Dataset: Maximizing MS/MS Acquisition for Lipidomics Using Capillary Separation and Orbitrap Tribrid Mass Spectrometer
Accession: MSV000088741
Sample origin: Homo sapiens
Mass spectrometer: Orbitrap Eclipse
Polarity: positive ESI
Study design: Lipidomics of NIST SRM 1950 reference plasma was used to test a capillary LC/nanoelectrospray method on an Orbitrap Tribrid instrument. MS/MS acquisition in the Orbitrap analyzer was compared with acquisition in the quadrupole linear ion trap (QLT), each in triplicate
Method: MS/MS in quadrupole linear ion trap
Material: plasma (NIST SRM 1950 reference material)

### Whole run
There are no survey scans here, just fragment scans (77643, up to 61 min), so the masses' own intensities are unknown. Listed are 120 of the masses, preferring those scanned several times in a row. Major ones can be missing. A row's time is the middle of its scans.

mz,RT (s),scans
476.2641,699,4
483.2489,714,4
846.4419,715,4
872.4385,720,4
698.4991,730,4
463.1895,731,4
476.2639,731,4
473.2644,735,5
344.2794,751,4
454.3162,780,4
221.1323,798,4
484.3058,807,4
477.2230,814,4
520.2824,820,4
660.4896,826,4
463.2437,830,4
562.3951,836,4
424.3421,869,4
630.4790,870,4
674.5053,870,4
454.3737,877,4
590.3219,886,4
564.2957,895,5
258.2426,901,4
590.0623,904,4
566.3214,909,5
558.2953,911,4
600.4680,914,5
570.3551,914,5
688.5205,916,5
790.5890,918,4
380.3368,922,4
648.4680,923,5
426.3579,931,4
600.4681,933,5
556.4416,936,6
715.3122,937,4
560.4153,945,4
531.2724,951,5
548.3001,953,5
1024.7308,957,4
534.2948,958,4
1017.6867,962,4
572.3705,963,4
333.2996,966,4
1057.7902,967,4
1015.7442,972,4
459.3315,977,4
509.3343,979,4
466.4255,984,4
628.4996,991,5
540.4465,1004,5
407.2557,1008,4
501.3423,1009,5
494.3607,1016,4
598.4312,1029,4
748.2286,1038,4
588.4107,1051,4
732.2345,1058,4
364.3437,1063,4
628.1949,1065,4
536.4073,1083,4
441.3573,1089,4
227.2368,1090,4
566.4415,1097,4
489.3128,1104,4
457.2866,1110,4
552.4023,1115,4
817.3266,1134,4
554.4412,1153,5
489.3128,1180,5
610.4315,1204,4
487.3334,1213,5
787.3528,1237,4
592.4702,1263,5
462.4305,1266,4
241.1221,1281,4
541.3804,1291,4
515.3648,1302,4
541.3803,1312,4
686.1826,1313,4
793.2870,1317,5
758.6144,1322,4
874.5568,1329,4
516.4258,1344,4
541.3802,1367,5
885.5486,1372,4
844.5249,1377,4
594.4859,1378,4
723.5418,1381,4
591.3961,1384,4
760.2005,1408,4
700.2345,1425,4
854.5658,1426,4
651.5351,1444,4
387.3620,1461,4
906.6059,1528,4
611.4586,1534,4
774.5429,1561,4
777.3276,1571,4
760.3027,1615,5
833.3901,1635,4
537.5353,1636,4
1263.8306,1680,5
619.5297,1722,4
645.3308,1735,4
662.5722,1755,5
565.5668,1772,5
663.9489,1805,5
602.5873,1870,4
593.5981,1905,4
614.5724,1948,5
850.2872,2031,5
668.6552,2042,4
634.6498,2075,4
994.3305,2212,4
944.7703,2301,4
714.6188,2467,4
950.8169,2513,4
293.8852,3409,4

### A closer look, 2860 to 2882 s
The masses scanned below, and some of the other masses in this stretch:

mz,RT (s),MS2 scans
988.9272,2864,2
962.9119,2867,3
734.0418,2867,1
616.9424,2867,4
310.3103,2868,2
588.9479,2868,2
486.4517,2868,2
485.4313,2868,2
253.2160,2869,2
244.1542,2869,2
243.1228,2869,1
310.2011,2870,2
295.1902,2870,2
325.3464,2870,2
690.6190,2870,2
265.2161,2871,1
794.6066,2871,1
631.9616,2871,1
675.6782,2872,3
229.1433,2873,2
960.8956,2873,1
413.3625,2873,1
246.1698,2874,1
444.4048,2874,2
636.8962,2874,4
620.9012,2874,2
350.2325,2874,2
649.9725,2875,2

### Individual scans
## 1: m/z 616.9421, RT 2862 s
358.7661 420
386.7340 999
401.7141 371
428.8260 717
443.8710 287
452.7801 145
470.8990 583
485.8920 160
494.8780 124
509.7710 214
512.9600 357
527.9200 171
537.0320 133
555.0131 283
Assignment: Likely inorganic or metal-containing ion. (p = 0.65)

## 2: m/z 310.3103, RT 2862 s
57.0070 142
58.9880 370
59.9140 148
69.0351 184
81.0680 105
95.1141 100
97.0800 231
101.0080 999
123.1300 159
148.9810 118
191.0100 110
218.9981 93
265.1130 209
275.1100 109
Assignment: Tentative composition C20H40NO+. A better scan would help confirm this. Some main peaks are unassigned, so the spectrum may be mixed.

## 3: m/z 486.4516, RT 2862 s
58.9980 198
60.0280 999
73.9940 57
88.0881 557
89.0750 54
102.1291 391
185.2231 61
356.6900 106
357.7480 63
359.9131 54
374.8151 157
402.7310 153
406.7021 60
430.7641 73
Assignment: Tentative composition C29H60NO4+. Some main peaks are unassigned, so the spectrum may be mixed.

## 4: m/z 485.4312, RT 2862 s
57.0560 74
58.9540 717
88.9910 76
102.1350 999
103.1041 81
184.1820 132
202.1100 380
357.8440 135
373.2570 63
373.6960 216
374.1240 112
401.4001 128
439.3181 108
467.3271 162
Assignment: Tentative composition C28H57N2O4+. Another ion of the same compound would help confirm this. Some main peaks are unassigned, so the spectrum may be mixed.

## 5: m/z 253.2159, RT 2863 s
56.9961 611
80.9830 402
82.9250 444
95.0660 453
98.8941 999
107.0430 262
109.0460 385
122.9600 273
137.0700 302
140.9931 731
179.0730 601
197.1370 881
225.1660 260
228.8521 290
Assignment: No formula scored well. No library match.

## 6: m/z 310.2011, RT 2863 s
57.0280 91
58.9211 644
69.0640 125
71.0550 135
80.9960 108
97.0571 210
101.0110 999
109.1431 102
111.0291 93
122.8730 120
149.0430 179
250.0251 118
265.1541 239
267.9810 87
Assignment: Tentative composition C17H28NO4+. Some main peaks are unassigned, so the spectrum may be mixed.

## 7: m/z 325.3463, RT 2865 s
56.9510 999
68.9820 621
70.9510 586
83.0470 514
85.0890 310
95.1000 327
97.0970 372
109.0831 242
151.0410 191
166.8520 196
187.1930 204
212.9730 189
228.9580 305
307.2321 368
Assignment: No formula scored well. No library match.

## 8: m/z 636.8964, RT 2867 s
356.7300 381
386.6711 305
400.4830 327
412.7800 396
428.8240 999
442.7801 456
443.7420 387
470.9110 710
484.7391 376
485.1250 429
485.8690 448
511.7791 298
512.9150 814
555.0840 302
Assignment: Likely inorganic or metal-containing ion. (p = 0.65)

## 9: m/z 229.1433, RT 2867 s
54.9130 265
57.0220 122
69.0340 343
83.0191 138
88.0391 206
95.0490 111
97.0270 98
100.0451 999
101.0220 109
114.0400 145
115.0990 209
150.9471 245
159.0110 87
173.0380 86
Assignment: No formula scored well. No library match.

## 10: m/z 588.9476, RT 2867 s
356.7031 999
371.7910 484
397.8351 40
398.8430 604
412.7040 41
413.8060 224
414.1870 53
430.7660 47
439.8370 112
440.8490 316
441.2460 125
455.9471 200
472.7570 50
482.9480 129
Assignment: Likely inorganic or metal-containing ion. (p = 0.65)

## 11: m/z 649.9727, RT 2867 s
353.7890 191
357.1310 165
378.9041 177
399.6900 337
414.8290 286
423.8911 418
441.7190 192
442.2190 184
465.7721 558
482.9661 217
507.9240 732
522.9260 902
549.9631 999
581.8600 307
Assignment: Likely inorganic or metal-containing ion. (p = 0.65)

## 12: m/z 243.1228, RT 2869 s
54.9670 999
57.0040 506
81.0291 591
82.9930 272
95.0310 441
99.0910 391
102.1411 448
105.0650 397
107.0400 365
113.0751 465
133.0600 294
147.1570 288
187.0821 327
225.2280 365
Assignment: Tentative composition C12H19O5+. Another ion of the same compound would help confirm this. Some main peaks are unassigned, so the spectrum may be mixed.

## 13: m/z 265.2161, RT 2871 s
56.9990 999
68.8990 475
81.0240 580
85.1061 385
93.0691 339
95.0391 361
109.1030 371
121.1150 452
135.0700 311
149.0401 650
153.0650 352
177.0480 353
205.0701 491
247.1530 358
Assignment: No formula scored well. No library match.

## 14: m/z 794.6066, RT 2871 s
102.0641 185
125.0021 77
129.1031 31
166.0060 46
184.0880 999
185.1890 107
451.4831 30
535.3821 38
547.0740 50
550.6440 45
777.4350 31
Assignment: A weak lead: PC O-38:5, C46H84NO7P, [M+H]+. (p = 0.57).
Fragment ions: 185.1890 C12H25O+

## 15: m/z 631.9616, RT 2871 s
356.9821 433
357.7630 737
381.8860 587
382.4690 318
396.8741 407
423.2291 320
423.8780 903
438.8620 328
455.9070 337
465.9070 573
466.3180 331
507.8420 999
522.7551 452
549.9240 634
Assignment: Likely inorganic or metal-containing ion. (p = 0.65)

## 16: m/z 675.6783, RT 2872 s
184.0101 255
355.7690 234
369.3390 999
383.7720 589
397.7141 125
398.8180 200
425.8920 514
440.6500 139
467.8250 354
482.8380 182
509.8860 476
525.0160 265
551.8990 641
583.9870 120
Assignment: Likely inorganic or metal-containing ion. (p = 0.65)

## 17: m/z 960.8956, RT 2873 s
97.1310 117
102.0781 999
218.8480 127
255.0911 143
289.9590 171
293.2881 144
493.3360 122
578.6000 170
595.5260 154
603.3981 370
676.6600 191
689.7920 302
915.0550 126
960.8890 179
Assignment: Tentative composition C61H118NO6+. Some main peaks are unassigned, so the spectrum may be mixed.

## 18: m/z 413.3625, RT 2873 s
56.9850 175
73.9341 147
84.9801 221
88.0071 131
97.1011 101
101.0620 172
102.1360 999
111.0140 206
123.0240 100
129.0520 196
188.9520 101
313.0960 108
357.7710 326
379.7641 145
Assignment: No formula scored well. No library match.

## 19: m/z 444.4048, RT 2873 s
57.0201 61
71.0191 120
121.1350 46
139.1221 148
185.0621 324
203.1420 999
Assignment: Ion C26H54NO4+, likely [M+NH4]+ of C26H50O4; structure open. (p = 0.89). Likely class: Fatty Acyls. A better scan would help confirm this.
Structure candidates for C26H50O4 [M+NH4]+, most likely first: 20% bis (2ethylhexyl) sebacate, CCCCC(CC)COC(=O)CCCCCCCCC(=O)OCC(CC)CCCC | 8% Dioctyl sebacate, CCCCCCCCOC(=O)CCCCCCCCC(=O)OCCCCCCCC | 72% something else
Fragment ions: 203.1420 C14H19O+

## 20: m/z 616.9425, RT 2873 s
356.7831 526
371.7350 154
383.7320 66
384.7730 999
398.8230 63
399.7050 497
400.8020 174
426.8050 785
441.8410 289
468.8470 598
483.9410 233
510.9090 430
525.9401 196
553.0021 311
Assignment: Likely inorganic or metal-containing ion. (p = 0.65)

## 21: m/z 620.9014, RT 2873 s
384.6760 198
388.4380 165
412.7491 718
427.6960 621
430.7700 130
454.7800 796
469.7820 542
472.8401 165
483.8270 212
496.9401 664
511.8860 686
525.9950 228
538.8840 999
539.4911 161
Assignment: Likely inorganic or metal-containing ion. (p = 0.65)

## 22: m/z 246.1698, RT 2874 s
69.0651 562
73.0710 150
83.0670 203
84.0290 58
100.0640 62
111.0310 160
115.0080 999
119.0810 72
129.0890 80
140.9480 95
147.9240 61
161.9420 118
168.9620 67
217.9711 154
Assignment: Tentative composition C12H24NO4+. Some main peaks are unassigned, so the spectrum may be mixed.

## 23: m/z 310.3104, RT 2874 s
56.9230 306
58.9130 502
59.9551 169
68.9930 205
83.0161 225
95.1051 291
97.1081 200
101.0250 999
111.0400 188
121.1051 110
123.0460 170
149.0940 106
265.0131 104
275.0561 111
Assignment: Tentative composition C20H40NO+. Some main peaks are unassigned, so the spectrum may be mixed.

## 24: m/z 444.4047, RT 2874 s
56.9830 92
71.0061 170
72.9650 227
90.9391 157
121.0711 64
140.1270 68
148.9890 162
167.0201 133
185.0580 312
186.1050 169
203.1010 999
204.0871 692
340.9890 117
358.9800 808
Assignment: Tentative composition C26H54NO4+. Some main peaks are unassigned, so the spectrum may be mixed.

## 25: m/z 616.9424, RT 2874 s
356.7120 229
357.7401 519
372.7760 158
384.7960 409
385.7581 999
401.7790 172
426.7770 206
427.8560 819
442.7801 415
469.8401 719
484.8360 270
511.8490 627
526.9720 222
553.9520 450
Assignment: Likely inorganic or metal-containing ion. (p = 0.65)

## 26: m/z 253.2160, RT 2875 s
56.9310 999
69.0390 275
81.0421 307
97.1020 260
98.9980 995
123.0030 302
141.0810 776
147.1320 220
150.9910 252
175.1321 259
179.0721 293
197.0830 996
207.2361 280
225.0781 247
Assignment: No formula scored well. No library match.

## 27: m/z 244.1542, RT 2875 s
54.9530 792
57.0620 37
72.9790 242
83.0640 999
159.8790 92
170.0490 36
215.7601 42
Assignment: Tentative composition C12H22NO4+. Some main peaks are unassigned, so the spectrum may be mixed.

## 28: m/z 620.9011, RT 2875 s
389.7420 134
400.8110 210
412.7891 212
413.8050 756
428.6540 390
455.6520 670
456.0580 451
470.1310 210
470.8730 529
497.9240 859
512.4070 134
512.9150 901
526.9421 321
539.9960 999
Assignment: Likely inorganic or metal-containing ion. (p = 0.65)

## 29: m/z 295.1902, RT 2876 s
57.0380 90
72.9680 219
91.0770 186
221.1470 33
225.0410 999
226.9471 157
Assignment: Likely siloxane background ion. (p = 0.95)

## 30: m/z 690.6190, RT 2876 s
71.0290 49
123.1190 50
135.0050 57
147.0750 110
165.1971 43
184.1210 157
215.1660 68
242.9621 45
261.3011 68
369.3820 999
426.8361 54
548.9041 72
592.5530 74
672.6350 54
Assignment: Tentative composition C47H80NO2+. A better scan would help confirm this. Some main peaks are unassigned, so the spectrum may be mixed.

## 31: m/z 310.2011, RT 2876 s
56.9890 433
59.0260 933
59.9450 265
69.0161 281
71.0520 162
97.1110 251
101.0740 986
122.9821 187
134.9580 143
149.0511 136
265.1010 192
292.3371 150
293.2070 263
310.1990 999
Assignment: Tentative composition C17H28NO4+. Some main peaks are unassigned, so the spectrum may be mixed.

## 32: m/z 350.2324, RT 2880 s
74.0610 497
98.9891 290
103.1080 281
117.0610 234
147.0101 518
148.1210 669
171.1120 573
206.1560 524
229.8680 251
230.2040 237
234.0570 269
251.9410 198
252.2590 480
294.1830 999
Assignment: Tentative composition C20H32NO4+. Some main peaks are unassigned, so the spectrum may be mixed.

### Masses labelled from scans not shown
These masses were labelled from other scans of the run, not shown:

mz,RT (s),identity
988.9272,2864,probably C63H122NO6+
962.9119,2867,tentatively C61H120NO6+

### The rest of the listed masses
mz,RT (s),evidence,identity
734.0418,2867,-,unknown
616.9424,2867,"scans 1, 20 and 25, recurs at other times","probably an inorganic or metal-containing ion (perhaps background, or a peak's tail)"
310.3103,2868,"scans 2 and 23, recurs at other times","tentatively C20H40NO+ (the spectrum may be mixed) (perhaps background, or a peak's tail)"
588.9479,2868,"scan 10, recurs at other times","probably an inorganic or metal-containing ion (perhaps background, or a peak's tail)"
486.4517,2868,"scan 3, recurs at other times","tentatively C29H60NO4+ (the spectrum may be mixed) (perhaps background, or a peak's tail)"
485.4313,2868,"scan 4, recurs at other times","tentatively C28H57N2O4+ (the spectrum may be mixed) (perhaps background, or a peak's tail)"
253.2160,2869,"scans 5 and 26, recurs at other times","unknown (perhaps background, or a peak's tail)"
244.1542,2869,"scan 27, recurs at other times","tentatively C12H22NO4+ (the spectrum may be mixed) (perhaps background, or a peak's tail)"
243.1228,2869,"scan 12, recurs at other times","tentatively C12H19O5+ (the spectrum may be mixed) (perhaps background, or a peak's tail)"
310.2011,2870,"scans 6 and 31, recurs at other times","tentatively C17H28NO4+ (the spectrum may be mixed) (perhaps background, or a peak's tail)"
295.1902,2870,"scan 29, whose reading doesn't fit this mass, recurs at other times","unknown (perhaps background, or a peak's tail)"
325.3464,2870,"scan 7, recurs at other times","unknown (perhaps background, or a peak's tail)"
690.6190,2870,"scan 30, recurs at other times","tentatively C47H80NO2+ (the spectrum may be mixed) (perhaps background, or a peak's tail)"
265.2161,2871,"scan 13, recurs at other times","unknown (perhaps background, or a peak's tail)"
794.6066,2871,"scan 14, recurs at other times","tentatively PC O-38:5, C46H84NO7P [M+H]+ (perhaps background, or a peak's tail)"
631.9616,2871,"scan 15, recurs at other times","probably an inorganic or metal-containing ion (perhaps background, or a peak's tail)"
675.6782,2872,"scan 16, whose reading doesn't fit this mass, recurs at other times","unknown (perhaps background, or a peak's tail)"
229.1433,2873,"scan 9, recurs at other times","unknown (perhaps background, or a peak's tail)"
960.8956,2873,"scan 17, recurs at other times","tentatively C61H118NO6+ (the spectrum may be mixed) (perhaps background, or a peak's tail)"
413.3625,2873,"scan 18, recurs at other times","unknown (perhaps background, or a peak's tail)"
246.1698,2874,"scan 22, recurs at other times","tentatively C12H24NO4+ (the spectrum may be mixed) (perhaps background, or a peak's tail)"
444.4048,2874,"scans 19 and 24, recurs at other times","probably C26H50O4 [M+NH4]+ (perhaps background, or a peak's tail)"
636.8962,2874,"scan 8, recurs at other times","probably an inorganic or metal-containing ion (perhaps background, or a peak's tail)"
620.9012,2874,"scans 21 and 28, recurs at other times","probably an inorganic or metal-containing ion (perhaps background, or a peak's tail)"
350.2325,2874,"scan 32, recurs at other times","tentatively C20H32NO4+ (the spectrum may be mixed) (perhaps background, or a peak's tail)"
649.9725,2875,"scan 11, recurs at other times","probably an inorganic or metal-containing ion (perhaps background, or a peak's tail)"